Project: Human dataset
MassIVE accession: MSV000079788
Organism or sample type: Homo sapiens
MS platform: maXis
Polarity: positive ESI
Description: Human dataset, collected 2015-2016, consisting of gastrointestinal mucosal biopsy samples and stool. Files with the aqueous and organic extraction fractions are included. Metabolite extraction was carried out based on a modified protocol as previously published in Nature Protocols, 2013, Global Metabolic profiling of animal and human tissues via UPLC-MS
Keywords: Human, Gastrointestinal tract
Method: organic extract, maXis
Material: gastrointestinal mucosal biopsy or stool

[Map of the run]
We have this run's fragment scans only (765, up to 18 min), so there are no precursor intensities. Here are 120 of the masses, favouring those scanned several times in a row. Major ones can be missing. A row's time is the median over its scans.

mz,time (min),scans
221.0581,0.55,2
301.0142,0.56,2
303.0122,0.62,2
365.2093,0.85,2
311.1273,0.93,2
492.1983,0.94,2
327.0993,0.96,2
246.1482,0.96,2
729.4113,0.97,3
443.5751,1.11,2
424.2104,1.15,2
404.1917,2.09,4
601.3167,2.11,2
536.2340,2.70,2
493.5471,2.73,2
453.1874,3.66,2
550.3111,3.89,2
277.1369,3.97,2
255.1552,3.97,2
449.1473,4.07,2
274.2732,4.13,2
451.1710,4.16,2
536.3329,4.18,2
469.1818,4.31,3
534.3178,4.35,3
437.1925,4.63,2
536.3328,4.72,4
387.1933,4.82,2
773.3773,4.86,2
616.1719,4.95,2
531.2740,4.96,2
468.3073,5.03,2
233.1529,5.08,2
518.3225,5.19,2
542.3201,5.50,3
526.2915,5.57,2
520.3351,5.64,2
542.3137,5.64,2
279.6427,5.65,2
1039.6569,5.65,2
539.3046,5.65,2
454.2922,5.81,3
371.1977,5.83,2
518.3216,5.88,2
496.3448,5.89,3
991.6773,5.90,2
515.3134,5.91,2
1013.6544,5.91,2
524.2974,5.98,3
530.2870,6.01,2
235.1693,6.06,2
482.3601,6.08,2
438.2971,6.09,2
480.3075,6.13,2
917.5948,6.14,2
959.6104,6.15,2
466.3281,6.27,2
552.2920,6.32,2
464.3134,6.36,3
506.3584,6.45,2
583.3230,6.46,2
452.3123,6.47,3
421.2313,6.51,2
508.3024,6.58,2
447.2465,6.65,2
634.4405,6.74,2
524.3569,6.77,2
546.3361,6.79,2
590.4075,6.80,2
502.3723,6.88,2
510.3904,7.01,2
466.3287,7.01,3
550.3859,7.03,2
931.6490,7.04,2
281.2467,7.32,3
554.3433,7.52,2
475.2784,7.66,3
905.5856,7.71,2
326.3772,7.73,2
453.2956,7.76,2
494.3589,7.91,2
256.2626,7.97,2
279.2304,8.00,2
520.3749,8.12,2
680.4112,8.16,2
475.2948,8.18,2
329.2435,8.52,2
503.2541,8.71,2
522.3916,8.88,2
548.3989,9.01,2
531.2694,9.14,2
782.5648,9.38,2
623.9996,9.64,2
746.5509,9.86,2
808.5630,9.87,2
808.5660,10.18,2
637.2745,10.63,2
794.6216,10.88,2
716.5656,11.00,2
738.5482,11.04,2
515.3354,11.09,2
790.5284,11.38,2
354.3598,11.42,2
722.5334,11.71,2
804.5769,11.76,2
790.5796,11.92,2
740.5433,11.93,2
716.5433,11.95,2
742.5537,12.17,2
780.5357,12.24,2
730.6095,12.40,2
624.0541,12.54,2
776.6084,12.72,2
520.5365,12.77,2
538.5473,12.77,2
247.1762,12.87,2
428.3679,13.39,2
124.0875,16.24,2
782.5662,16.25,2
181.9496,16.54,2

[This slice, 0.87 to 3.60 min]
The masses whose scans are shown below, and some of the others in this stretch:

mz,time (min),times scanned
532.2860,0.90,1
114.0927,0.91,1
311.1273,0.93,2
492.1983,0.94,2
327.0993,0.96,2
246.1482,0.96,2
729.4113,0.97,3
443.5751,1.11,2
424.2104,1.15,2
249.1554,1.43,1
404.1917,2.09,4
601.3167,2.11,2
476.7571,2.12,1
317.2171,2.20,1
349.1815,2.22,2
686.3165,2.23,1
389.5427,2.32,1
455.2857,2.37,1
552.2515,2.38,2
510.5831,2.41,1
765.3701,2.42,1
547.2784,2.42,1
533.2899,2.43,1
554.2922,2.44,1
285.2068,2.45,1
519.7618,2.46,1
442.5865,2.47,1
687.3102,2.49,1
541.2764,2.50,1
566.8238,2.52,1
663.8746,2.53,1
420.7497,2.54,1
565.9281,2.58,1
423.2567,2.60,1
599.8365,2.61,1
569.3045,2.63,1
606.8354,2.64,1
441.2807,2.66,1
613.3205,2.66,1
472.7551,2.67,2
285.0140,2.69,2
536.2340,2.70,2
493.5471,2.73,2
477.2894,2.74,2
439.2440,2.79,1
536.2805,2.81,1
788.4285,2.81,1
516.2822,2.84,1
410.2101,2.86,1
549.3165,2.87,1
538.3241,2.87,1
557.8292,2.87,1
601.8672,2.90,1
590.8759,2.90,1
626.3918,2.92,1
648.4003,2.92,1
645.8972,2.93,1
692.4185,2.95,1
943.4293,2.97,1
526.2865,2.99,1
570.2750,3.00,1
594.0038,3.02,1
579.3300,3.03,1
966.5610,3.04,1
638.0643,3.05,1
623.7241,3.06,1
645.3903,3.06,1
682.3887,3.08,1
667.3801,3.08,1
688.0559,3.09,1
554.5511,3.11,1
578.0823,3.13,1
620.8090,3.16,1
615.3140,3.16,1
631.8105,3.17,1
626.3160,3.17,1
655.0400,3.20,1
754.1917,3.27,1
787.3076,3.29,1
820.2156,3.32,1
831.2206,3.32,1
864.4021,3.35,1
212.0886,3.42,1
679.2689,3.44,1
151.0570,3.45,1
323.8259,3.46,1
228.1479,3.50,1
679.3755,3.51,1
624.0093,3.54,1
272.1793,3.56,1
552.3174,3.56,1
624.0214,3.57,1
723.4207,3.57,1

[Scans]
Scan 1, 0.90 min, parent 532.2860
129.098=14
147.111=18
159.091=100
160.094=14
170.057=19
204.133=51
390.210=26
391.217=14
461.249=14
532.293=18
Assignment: Ion formula probably C25H38N7O6+. Estimated probability 0.57.
Annotated peaks: m/z 159.091 C10H11N2+ | m/z 390.210 C14H28N7O6+ | m/z 461.249 C22H33N6O5+ | m/z 532.293 C25H38N7O6+ precursor
Structure candidates for C25H37N7O6 [M+H]+, most likely first: CC(N)C(=O)NC(C)C(=O)NC(Cc1c[nH]c2ccccc12)C(=O)NCC(=O)NC(CCCCN)C(=O)O 21% | none of these 79%

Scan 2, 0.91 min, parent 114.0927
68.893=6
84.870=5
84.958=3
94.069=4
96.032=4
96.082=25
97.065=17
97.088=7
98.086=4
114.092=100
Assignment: Neutral losses: NH3 to 97.065, H2O to 96.082. Small ions: 96.082 C6H10N+.

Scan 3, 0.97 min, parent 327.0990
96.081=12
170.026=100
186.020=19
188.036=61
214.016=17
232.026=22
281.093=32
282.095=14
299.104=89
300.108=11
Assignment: Neutral losses: CO to 299.104, CH2O2 to 281.093. Small ions: 96.081 C6H10N+.

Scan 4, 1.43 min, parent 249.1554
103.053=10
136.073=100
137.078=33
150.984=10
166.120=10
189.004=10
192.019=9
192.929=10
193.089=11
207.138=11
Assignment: Ion formula probably C12H22N2NaO2+. This ion alone may not settle the call. Estimated probability 0.62.
Annotated peaks: m/z 136.073 C6H11NNaO+ | m/z 166.120 C8H17NNaO+

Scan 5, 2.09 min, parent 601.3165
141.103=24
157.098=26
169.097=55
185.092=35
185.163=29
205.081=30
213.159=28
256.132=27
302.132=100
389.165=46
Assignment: Ion C26H45N6O10+, likely [M+H]+ of C26H44N6O10; structure open. Estimated probability 0.86. Class: Polypeptides.
Annotated peaks: m/z 141.103 C7H13N2O+ | m/z 157.098 C7H13N2O2+ | m/z 169.097 C8H13N2O2+ | m/z 185.092 C8H13N2O3+ | m/z 205.081 C7H13N2O5+

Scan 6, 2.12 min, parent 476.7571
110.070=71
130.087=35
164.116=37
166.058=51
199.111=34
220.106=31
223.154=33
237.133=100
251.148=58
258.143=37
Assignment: Not annotated.

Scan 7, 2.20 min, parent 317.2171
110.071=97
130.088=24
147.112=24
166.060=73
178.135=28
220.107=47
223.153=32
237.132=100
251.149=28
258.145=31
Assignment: Neutral losses: C3H9N to 258.145. Small ions: 147.112 C6H15N2O2+.

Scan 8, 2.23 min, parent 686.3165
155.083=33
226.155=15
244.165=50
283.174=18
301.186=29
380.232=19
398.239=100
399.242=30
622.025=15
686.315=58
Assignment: Ion C29H48N7O10S+, likely [M+H]+ of C29H47N7O10S; structure open. A better scan would help confirm this. Estimated probability 0.87.
Annotated peaks: m/z 226.155 C11H20N3O2+ | m/z 244.165 C11H22N3O3+ | m/z 301.186 C13H25N4O4+ | m/z 686.315 C29H48N7O10S+ precursor
Structure candidates for C29H47N7O10S [M+H]+, most likely first: CSCCC(NC(C)=O)C(=O)NC(CC(=O)O)C(=O)N1CCCC1C(=O)NCC(=O)N1CCCC1C(=O)NC(CCCCN)C(=O)O (in silico) 17% | none of these 83%

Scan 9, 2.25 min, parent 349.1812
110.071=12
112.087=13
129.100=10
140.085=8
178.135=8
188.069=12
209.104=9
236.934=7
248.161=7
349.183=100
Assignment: Ion formula probably C14H30NaO8+. This ion alone may not settle the call.

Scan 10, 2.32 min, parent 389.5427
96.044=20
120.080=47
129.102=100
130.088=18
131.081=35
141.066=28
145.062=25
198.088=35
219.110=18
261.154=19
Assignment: Small ions: 131.081 C5H11N2O2+.

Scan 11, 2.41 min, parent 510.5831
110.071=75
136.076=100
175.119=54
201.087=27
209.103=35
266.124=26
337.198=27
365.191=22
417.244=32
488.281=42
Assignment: No confident match or formula.

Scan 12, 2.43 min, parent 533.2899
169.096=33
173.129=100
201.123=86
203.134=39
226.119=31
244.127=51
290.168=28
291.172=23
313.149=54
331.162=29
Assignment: Ion C22H41N6O9+, likely [M+H]+ of C22H40N6O9; structure open. Estimated probability 0.73.
Annotated peaks: m/z 173.129 C8H17N2O2+ | m/z 201.123 C9H17N2O3+ | m/z 226.119 C10H16N3O3+ | m/z 331.162 C13H23N4O6+

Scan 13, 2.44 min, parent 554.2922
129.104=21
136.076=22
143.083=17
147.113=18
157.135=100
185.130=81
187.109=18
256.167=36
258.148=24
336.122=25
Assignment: Not annotated.

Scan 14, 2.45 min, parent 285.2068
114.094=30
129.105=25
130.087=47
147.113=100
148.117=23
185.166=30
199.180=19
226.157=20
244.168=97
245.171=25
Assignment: Not annotated.

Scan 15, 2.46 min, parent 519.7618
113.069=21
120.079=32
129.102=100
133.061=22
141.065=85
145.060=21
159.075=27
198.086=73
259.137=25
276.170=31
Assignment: Small ions: 145.060 C5H9N2O3+.

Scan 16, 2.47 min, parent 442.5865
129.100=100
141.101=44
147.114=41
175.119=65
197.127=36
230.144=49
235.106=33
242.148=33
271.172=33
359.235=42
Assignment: Unassigned.

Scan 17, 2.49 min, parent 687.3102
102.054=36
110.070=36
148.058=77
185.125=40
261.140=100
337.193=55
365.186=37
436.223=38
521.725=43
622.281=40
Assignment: Small ions: 102.054 C4H8NO2+.

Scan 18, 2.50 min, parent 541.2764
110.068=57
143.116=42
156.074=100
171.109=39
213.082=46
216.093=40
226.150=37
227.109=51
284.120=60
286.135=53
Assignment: Ion formula probably C27H37N6O6+. The call may need more than this one scan. Estimated probability 0.58.
Annotated peaks: m/z 213.082 C4H13N4O6+ | m/z 226.150 C6H20N5O4+ | m/z 286.135 C19H16N3+

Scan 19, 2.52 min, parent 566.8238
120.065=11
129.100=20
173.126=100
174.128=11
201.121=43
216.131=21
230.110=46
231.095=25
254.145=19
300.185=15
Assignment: Small ions: 120.065 C4H10NO3+.

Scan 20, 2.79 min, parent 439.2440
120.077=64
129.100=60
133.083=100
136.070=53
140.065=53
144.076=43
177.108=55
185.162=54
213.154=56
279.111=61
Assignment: No confident match or formula.

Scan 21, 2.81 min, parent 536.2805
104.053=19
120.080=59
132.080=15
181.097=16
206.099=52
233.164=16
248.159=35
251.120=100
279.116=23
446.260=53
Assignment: Ion formula probably C28H42NO9+. The call may need more than this one scan. Some main peaks are unassigned, so the spectrum may be mixed.

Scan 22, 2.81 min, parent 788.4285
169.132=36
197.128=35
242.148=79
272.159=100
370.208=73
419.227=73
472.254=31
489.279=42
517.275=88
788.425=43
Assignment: Ion formula probably C37H58N9O10+. Estimated probability 0.53.
Annotated peaks: m/z 197.128 C10H17N2O2+ | m/z 788.425 C37H58N9O10+ precursor

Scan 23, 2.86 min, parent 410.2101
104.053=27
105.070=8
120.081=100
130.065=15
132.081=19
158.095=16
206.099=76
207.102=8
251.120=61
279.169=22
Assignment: Tentatively Met-Phe-Leu, CSCCC(N)C(=O)NC(Cc1ccccc1)C(=O)NC(CC(C)C)C(=O)O or a related isomer (C20H31N3O4S, [M+H]+). Estimated probability 0.52. Class: Polypeptides.
Annotated peaks: m/z 104.053 C4H10NS+ | m/z 105.070 C8H9+ | m/z 120.081 C8H10N+ | m/z 130.065 C9H8N+ | m/z 132.081 C9H10N+ | m/z 158.095 C11H12N+ | m/z 206.099 C12H16NS+ | m/z 251.120 C13H19N2OS+ | m/z 279.169 C15H23N2O3+
Structure candidates for C20H31N3O4S [M+H]+, most likely first: Met-Phe-Leu, CSCCC(N)C(=O)NC(Cc1ccccc1)C(=O)NC(CC(C)C)C(=O)O 44% | Met-Phe-Ile, CCC(C)C(NC(=O)C(Cc1ccccc1)NC(=O)C(N)CCSC)C(=O)O 6% | none of these 50%

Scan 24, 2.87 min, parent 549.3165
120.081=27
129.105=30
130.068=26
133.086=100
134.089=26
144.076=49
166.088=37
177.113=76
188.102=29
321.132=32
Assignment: Small ions: 144.076 C5H10N3O2+, 120.081 C8H10N+. Possible markers: 120.081 (phenylalanine immonium).

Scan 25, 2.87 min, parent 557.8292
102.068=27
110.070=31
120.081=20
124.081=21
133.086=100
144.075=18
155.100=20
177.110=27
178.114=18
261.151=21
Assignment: Small ions: 120.081 C8H10N+. Possible markers: 120.081 (phenylalanine immonium).

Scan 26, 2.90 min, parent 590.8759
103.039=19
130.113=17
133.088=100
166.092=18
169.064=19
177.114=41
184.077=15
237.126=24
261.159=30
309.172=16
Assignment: Small ions: 103.039 C4H7O3+.

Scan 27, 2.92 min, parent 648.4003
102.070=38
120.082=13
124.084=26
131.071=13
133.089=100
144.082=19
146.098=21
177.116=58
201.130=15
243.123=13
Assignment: Small ions: 146.098 C10H12N+, 144.082 C10H10N+.

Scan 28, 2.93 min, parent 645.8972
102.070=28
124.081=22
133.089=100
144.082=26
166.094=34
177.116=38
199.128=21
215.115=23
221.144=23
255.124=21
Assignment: Unknown.

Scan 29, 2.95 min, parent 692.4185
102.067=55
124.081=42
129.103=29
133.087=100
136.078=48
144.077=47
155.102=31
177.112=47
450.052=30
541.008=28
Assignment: Ion formula probably C42H54N5O4+. A better scan would help confirm this. Estimated probability 0.74.
Annotated peaks: m/z 129.103 C6H13N2O+ | m/z 144.077 C5H10N3O2+

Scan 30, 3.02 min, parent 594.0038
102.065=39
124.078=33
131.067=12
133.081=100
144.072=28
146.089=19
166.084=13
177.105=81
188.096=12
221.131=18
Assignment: Small ions: 102.065 C3H8N3O+.

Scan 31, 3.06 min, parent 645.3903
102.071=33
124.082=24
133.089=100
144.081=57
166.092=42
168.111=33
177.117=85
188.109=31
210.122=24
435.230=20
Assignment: Small ions: 144.081 C10H10N+.

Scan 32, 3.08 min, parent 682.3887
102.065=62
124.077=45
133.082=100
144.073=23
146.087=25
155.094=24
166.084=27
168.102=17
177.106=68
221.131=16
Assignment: Small ions: 124.077 C7H10NO+, 102.065 C3H8N3O+.

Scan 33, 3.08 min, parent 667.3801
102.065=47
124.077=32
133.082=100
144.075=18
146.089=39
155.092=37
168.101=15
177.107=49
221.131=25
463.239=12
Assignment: Small ions: 124.077 C7H10NO+.

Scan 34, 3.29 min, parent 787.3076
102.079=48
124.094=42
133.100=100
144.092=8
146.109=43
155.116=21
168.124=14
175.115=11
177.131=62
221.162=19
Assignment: Unknown.

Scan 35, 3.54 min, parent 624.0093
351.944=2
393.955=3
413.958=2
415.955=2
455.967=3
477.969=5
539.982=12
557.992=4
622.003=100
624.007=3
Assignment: Likely inorganic or metal-containing ion. A better scan would help confirm this. Estimated probability 0.78.

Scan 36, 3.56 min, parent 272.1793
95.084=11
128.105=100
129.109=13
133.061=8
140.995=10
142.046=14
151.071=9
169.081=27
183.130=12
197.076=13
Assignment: Not annotated.

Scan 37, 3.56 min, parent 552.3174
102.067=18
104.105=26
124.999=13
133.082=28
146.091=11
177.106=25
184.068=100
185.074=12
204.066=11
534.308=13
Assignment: Neutral losses: H2O to 534.308. Small ions: 146.091 C5H12N3O2+.

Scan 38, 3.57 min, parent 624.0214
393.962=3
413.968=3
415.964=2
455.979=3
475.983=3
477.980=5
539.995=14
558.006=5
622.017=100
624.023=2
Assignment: Likely inorganic or metal-containing ion. Estimated probability 0.80.

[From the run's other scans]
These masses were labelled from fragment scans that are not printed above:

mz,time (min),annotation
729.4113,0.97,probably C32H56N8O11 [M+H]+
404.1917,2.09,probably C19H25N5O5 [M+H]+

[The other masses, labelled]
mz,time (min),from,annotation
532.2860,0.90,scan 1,tentatively C25H38N7O6+
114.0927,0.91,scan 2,unassigned
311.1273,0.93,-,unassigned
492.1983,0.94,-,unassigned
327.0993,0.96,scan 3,unassigned
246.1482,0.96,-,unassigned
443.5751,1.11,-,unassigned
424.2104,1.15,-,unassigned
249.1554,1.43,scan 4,tentatively C12H22N2NaO2+
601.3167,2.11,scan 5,probably C26H44N6O10 [M+H]+
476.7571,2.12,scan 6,unassigned
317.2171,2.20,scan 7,unassigned
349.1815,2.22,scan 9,tentatively C14H30NaO8+
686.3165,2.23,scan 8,probably C29H47N7O10S [M+H]+
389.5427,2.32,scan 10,unassigned
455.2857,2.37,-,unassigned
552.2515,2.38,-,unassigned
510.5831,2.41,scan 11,unassigned
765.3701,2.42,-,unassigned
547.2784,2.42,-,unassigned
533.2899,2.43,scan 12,probably C22H40N6O9 [M+H]+
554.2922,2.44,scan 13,unassigned
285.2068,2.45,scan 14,unassigned
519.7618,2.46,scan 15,unassigned
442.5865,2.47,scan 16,unassigned
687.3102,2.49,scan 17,unassigned
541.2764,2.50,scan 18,tentatively C27H37N6O6+
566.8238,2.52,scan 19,unassigned
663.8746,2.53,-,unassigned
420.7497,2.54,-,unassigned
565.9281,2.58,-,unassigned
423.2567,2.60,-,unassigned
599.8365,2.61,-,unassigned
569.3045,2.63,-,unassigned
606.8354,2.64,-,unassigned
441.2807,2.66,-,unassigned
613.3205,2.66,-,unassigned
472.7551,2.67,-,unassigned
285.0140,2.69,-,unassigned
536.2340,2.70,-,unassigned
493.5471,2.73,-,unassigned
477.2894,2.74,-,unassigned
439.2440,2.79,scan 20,unassigned
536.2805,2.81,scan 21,tentatively C28H42NO9+ (the spectrum may be mixed)
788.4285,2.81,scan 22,tentatively C37H58N9O10+
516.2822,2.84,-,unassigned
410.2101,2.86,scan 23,"tentatively Met-Phe-Leu or an isomer, C20H31N3O4S [M+H]+"
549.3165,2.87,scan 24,unassigned
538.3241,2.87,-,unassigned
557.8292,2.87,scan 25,unassigned
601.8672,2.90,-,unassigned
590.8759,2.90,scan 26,unassigned
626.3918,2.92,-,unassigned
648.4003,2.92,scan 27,unassigned
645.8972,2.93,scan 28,unassigned
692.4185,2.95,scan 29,tentatively C42H54N5O4+
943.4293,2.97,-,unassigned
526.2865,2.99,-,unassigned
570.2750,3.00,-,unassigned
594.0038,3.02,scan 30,unassigned
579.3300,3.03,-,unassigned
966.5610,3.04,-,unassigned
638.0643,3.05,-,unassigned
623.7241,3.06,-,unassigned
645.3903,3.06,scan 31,unassigned
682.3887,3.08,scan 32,unassigned
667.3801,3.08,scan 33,unassigned
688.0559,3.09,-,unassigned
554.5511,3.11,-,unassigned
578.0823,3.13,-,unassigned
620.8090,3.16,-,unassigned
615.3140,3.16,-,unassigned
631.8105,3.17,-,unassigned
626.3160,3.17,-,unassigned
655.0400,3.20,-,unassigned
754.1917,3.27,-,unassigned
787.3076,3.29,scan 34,unassigned
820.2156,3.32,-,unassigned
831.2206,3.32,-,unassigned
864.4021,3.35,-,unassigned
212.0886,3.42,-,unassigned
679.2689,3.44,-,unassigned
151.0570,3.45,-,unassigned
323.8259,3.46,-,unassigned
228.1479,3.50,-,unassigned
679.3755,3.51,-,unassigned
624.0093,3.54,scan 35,probably an inorganic or metal-containing ion
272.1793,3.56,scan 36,unassigned
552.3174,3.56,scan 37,unassigned
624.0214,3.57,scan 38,probably an inorganic or metal-containing ion
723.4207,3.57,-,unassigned